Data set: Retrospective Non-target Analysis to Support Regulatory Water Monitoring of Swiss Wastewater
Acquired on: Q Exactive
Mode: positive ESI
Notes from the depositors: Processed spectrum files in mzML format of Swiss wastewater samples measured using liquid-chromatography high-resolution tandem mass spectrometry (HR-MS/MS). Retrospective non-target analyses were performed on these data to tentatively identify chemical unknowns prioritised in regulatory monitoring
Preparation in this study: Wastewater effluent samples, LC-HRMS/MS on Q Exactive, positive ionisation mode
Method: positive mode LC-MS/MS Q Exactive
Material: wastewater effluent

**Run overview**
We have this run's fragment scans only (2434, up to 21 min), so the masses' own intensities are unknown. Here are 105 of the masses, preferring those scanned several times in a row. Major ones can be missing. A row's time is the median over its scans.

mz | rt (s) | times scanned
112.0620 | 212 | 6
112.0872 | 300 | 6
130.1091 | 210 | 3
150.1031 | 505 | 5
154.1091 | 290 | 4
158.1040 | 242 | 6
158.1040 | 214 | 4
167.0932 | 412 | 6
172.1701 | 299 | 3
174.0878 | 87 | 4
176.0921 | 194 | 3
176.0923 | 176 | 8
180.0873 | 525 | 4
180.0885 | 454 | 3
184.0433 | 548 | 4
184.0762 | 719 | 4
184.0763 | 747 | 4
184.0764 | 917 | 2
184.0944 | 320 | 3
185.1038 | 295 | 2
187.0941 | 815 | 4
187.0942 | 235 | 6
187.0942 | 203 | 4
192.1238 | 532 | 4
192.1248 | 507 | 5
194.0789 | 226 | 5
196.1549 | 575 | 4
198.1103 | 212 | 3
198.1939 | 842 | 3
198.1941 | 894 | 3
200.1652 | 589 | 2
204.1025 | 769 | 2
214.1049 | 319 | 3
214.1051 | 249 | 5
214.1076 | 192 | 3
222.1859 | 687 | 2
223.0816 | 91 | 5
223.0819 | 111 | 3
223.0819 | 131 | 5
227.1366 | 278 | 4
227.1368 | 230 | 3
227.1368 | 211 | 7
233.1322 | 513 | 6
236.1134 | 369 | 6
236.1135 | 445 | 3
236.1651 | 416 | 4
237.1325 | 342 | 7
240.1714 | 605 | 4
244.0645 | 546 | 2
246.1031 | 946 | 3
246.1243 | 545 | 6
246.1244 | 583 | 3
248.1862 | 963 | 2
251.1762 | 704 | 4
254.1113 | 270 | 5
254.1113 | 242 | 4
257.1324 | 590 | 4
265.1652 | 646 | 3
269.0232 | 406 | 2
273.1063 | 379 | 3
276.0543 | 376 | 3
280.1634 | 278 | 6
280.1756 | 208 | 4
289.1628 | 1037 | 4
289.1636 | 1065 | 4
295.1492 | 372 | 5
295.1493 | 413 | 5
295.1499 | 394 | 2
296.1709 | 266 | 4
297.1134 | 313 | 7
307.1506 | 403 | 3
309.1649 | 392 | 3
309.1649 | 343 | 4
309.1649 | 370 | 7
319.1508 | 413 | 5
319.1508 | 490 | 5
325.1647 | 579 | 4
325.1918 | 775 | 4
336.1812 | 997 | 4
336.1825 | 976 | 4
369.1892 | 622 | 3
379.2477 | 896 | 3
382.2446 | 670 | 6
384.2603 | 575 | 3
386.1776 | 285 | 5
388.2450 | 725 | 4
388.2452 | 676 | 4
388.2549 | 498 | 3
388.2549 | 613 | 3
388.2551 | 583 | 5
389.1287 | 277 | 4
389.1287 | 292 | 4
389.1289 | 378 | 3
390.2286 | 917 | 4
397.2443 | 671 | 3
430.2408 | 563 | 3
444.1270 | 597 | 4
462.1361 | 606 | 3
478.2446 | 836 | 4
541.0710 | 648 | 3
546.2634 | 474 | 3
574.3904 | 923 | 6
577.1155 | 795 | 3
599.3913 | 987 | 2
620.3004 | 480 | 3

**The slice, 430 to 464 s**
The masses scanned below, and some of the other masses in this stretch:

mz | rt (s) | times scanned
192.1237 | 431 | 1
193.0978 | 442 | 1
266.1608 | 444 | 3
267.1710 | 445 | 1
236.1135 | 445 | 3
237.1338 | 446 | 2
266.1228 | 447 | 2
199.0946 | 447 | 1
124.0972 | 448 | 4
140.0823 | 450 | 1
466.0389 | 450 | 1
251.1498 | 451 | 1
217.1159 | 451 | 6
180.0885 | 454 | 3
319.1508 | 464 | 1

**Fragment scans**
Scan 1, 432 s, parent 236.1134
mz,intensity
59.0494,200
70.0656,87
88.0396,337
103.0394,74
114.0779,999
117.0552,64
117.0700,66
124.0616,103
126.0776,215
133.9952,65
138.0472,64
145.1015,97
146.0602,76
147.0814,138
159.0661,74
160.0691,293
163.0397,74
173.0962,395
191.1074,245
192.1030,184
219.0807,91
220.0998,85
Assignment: Best ion formula, uncertain: C9H18NO6+. The call may need more than this one scan. Some main peaks are unassigned, so the spectrum may be mixed.

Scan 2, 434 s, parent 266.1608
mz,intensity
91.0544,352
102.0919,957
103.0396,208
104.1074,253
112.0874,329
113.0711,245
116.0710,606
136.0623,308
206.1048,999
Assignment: Losses from the precursor: C6H10O5 to 104.1074. Fragments with one fitting formula: 136.0623 C5H6N5+, 116.0710 C5H10NO2+, 113.0711 C5H9N2O+, 112.0874 C5H10N3+, 104.1074 C5H14NO+, 103.0396 C4H7O3+, 102.0919 C5H12NO+. Possible markers: 136.0623 (protonated adenine), 104.1074 (choline).

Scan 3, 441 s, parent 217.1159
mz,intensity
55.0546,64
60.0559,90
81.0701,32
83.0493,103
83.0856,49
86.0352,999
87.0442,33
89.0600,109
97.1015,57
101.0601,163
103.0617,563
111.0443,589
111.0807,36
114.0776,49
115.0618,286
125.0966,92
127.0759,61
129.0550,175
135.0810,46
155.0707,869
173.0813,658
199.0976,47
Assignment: Fragments with one fitting formula: 89.0600 C4H9O2+.

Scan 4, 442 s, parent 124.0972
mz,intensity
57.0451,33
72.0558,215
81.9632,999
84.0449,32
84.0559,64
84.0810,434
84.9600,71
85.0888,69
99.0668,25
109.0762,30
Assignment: No annotation.

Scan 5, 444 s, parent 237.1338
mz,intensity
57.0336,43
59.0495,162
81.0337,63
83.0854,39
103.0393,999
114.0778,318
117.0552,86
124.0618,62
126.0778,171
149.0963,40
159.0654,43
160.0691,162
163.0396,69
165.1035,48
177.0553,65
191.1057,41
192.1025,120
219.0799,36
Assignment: C10H21O6+; most likely C10H20O6 as [M+H]+. No structure assigned. Confidence 0.84.
Assigned peaks:
57.0336 C3H5O+
59.0495 C3H7O+
81.0337 C5H5O+
103.0393 C4H7O3+
117.0552 C5H9O3+
159.0654 C7H11O4+

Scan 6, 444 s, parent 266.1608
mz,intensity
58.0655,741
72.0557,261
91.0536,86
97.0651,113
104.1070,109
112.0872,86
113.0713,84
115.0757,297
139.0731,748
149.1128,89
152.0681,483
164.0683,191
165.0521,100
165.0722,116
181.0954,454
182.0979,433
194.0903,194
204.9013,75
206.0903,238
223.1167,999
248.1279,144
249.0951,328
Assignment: Losses from the precursor: C6H10O5 to 104.1070. Fragments with one fitting formula: 115.0757 C6H11O2+, 113.0713 C5H9N2O+, 112.0872 C5H10N3+, 104.1070 C5H14NO+, 72.0557 C2H6N3+, 58.0655 C3H8N+.

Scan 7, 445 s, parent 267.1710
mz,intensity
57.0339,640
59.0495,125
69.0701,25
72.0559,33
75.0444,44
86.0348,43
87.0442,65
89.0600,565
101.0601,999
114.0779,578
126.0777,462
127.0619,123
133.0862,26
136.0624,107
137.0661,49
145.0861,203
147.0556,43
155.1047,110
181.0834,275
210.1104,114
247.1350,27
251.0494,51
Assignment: Fragments with one fitting formula: 145.0861 C7H13O3+, 101.0601 C5H9O2+, 89.0600 C4H9O2+, 87.0442 C4H7O2+, 59.0495 C3H7O+, 57.0339 C3H5O+. Possible markers: 89.0600 (polyethylene glycol unit).

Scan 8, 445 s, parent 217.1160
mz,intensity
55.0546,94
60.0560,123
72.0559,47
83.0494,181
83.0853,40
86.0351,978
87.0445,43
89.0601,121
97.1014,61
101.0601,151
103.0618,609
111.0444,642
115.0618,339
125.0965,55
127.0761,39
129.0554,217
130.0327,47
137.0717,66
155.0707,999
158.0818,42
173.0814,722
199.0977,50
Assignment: Fragments with one fitting formula: 89.0601 C4H9O2+.

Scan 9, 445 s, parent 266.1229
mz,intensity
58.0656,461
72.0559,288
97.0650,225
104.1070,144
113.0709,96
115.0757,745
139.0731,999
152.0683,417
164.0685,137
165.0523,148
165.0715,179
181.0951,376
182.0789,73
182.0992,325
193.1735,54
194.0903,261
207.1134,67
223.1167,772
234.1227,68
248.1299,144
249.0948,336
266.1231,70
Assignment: Losses from the precursor: HNCO to 223.1167. Fragments with one fitting formula: 115.0757 C6H11O2+, 113.0709 C5H9N2O+, 104.1070 C5H14NO+, 97.0650 C6H9O+, 72.0559 C2H6N3+, 58.0656 C3H8N+.

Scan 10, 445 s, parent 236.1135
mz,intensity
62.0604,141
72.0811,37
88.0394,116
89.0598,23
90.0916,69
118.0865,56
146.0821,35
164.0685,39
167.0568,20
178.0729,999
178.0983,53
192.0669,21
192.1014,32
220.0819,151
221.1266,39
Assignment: Fragments with one fitting formula: 118.0865 C5H12NO2+, 90.0916 C4H12NO+, 88.0394 C3H6NO2+, 62.0604 C2H8NO+.

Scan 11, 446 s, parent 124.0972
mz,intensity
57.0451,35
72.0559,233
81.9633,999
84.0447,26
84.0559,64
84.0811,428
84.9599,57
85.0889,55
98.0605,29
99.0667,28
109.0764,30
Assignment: No confident match or formula.

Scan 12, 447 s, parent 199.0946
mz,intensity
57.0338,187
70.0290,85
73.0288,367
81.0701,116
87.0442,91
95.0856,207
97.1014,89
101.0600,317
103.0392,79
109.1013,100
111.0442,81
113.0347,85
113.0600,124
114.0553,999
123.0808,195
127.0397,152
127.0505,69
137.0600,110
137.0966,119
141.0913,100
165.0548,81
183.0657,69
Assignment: C8H16NaO4+; most likely C8H16O4 as [M+Na]+. No structure assigned. This ion alone may not settle the call. Confidence 0.84.
Assigned peaks:
57.0338 C3H5O+
73.0288 C3H5O2+
81.0701 C6H9+
87.0442 C4H7O2+
95.0856 C7H11+
97.1014 C7H13+
101.0600 C5H9O2+ (C3H7NaO2 lost)
103.0392 C4H7O3+ (C4H9NaO lost)
111.0442 C6H7O2+
113.0600 C6H9O2+
123.0808 C8H11O+
141.0913 C8H13O2+

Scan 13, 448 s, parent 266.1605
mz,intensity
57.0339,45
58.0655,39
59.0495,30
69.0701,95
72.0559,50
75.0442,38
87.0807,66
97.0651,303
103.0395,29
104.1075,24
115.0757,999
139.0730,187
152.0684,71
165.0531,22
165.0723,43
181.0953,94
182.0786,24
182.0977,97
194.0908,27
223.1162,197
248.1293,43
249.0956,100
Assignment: Best ion formula, uncertain: C11H24NO6+. Confidence 0.59.
Assigned peaks:
57.0339 C3H5O+
69.0701 C5H9+
87.0807 C5H11O+
97.0651 C6H9O+
115.0757 C6H11O2+

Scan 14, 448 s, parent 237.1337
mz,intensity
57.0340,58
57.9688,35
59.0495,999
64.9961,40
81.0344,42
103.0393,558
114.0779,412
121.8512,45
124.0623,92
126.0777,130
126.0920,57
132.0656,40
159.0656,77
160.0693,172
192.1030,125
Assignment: C10H21O6+; most likely C10H20O6 as [M+H]+. No structure assigned. Confidence 0.85.
Assigned peaks:
57.0340 C3H5O+
59.0495 C3H7O+
81.0344 C5H5O+
103.0393 C4H7O3+
159.0656 C7H11O4+

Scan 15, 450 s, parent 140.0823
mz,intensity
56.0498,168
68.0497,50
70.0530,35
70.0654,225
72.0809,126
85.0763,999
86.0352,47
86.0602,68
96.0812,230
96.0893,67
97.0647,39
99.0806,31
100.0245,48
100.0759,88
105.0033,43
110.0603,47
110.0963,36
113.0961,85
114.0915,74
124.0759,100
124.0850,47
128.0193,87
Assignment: Composition C6H10N3O+; not identified further. Confidence 0.99.
Assigned peaks:
56.0498 C3H6N+ (C3H4N2O lost)
68.0497 C4H6N+ (C2H4N2O lost)
70.0654 C4H8N+ (C2H2N2O lost)
72.0809 C4H10N+ (C2N2O lost)
85.0763 C4H9N2+ (C2HNO lost)
86.0602 C4H8NO+ (C2H2N2 lost)
100.0759 C5H10NO+ (CN2 lost)

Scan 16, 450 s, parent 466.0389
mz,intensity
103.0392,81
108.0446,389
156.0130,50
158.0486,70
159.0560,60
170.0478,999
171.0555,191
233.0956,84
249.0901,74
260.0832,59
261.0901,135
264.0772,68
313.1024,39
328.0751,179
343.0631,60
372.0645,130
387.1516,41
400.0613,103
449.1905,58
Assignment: C18H16N3O8S2+; most likely C18H15N3O8S2 as [M+H]+. No structure assigned. Confidence 0.98. Class: Naphthalenes.
Assigned peaks:
103.0392 C4H7O3+
108.0446 C6H6NO+
159.0560 C9H7N2O+
171.0555 C10H7N2O+
260.0832 C16H10N3O+
261.0901 C16H11N3O+•
264.0772 C15H10N3O2+
328.0751 C16H14N3O3S+
400.0613 C18H14N3O6S+ (H2O2S lost)

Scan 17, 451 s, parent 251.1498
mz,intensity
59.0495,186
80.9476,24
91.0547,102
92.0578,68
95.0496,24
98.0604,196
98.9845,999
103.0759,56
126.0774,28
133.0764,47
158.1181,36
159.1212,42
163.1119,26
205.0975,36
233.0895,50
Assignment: Fragments with one fitting formula: 103.0759 C5H11O2+, 98.0604 C5H8NO+, 59.0495 C3H7O+.

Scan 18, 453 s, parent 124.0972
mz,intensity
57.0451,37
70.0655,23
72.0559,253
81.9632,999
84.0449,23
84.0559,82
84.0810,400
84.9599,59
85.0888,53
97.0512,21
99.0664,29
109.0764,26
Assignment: Unknown.

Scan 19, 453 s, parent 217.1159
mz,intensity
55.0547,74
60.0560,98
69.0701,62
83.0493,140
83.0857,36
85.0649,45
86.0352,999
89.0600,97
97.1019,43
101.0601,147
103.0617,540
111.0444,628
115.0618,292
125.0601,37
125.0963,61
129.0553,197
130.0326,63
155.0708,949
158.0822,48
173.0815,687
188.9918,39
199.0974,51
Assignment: Fragments with one fitting formula: 89.0600 C4H9O2+.

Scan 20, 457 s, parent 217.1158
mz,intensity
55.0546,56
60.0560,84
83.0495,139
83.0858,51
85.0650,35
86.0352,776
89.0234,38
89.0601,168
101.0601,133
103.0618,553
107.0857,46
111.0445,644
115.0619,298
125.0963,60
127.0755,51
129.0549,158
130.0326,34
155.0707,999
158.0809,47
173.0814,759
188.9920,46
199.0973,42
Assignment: Fragments with one fitting formula: 89.0601 C4H9O2+. Possible markers: 89.0601 (polyethylene glycol unit).

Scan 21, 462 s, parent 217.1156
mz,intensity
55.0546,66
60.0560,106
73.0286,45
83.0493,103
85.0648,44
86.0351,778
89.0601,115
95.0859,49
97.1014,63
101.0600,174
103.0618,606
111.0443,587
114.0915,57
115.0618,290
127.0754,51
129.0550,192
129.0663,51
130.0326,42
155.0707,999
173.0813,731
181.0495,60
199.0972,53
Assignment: Fragments with one fitting formula: 89.0601 C4H9O2+.

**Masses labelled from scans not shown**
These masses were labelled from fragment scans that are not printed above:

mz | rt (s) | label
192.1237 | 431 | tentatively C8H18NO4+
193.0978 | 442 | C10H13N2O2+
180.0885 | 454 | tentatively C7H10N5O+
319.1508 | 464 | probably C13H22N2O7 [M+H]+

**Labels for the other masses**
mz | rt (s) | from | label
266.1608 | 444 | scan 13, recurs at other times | tentatively C11H24NO6+ (perhaps background, or a peak's tail)
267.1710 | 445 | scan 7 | unknown
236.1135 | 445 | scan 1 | tentatively C9H18NO6+ (the spectrum may be mixed)
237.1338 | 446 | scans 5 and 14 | probably C10H20O6 [M+H]+
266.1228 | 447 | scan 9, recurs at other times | unknown (perhaps background, or a peak's tail)
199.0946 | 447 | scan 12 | probably C8H16O4 [M+Na]+
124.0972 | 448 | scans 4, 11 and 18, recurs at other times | unknown (perhaps background, or a peak's tail)
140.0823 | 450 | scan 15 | C6H10N3O+
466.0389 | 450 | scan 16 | probably C18H15N3O8S2 [M+H]+
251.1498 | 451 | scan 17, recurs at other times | unknown (perhaps background, or a peak's tail)
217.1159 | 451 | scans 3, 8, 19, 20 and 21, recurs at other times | unknown (perhaps background, or a peak's tail)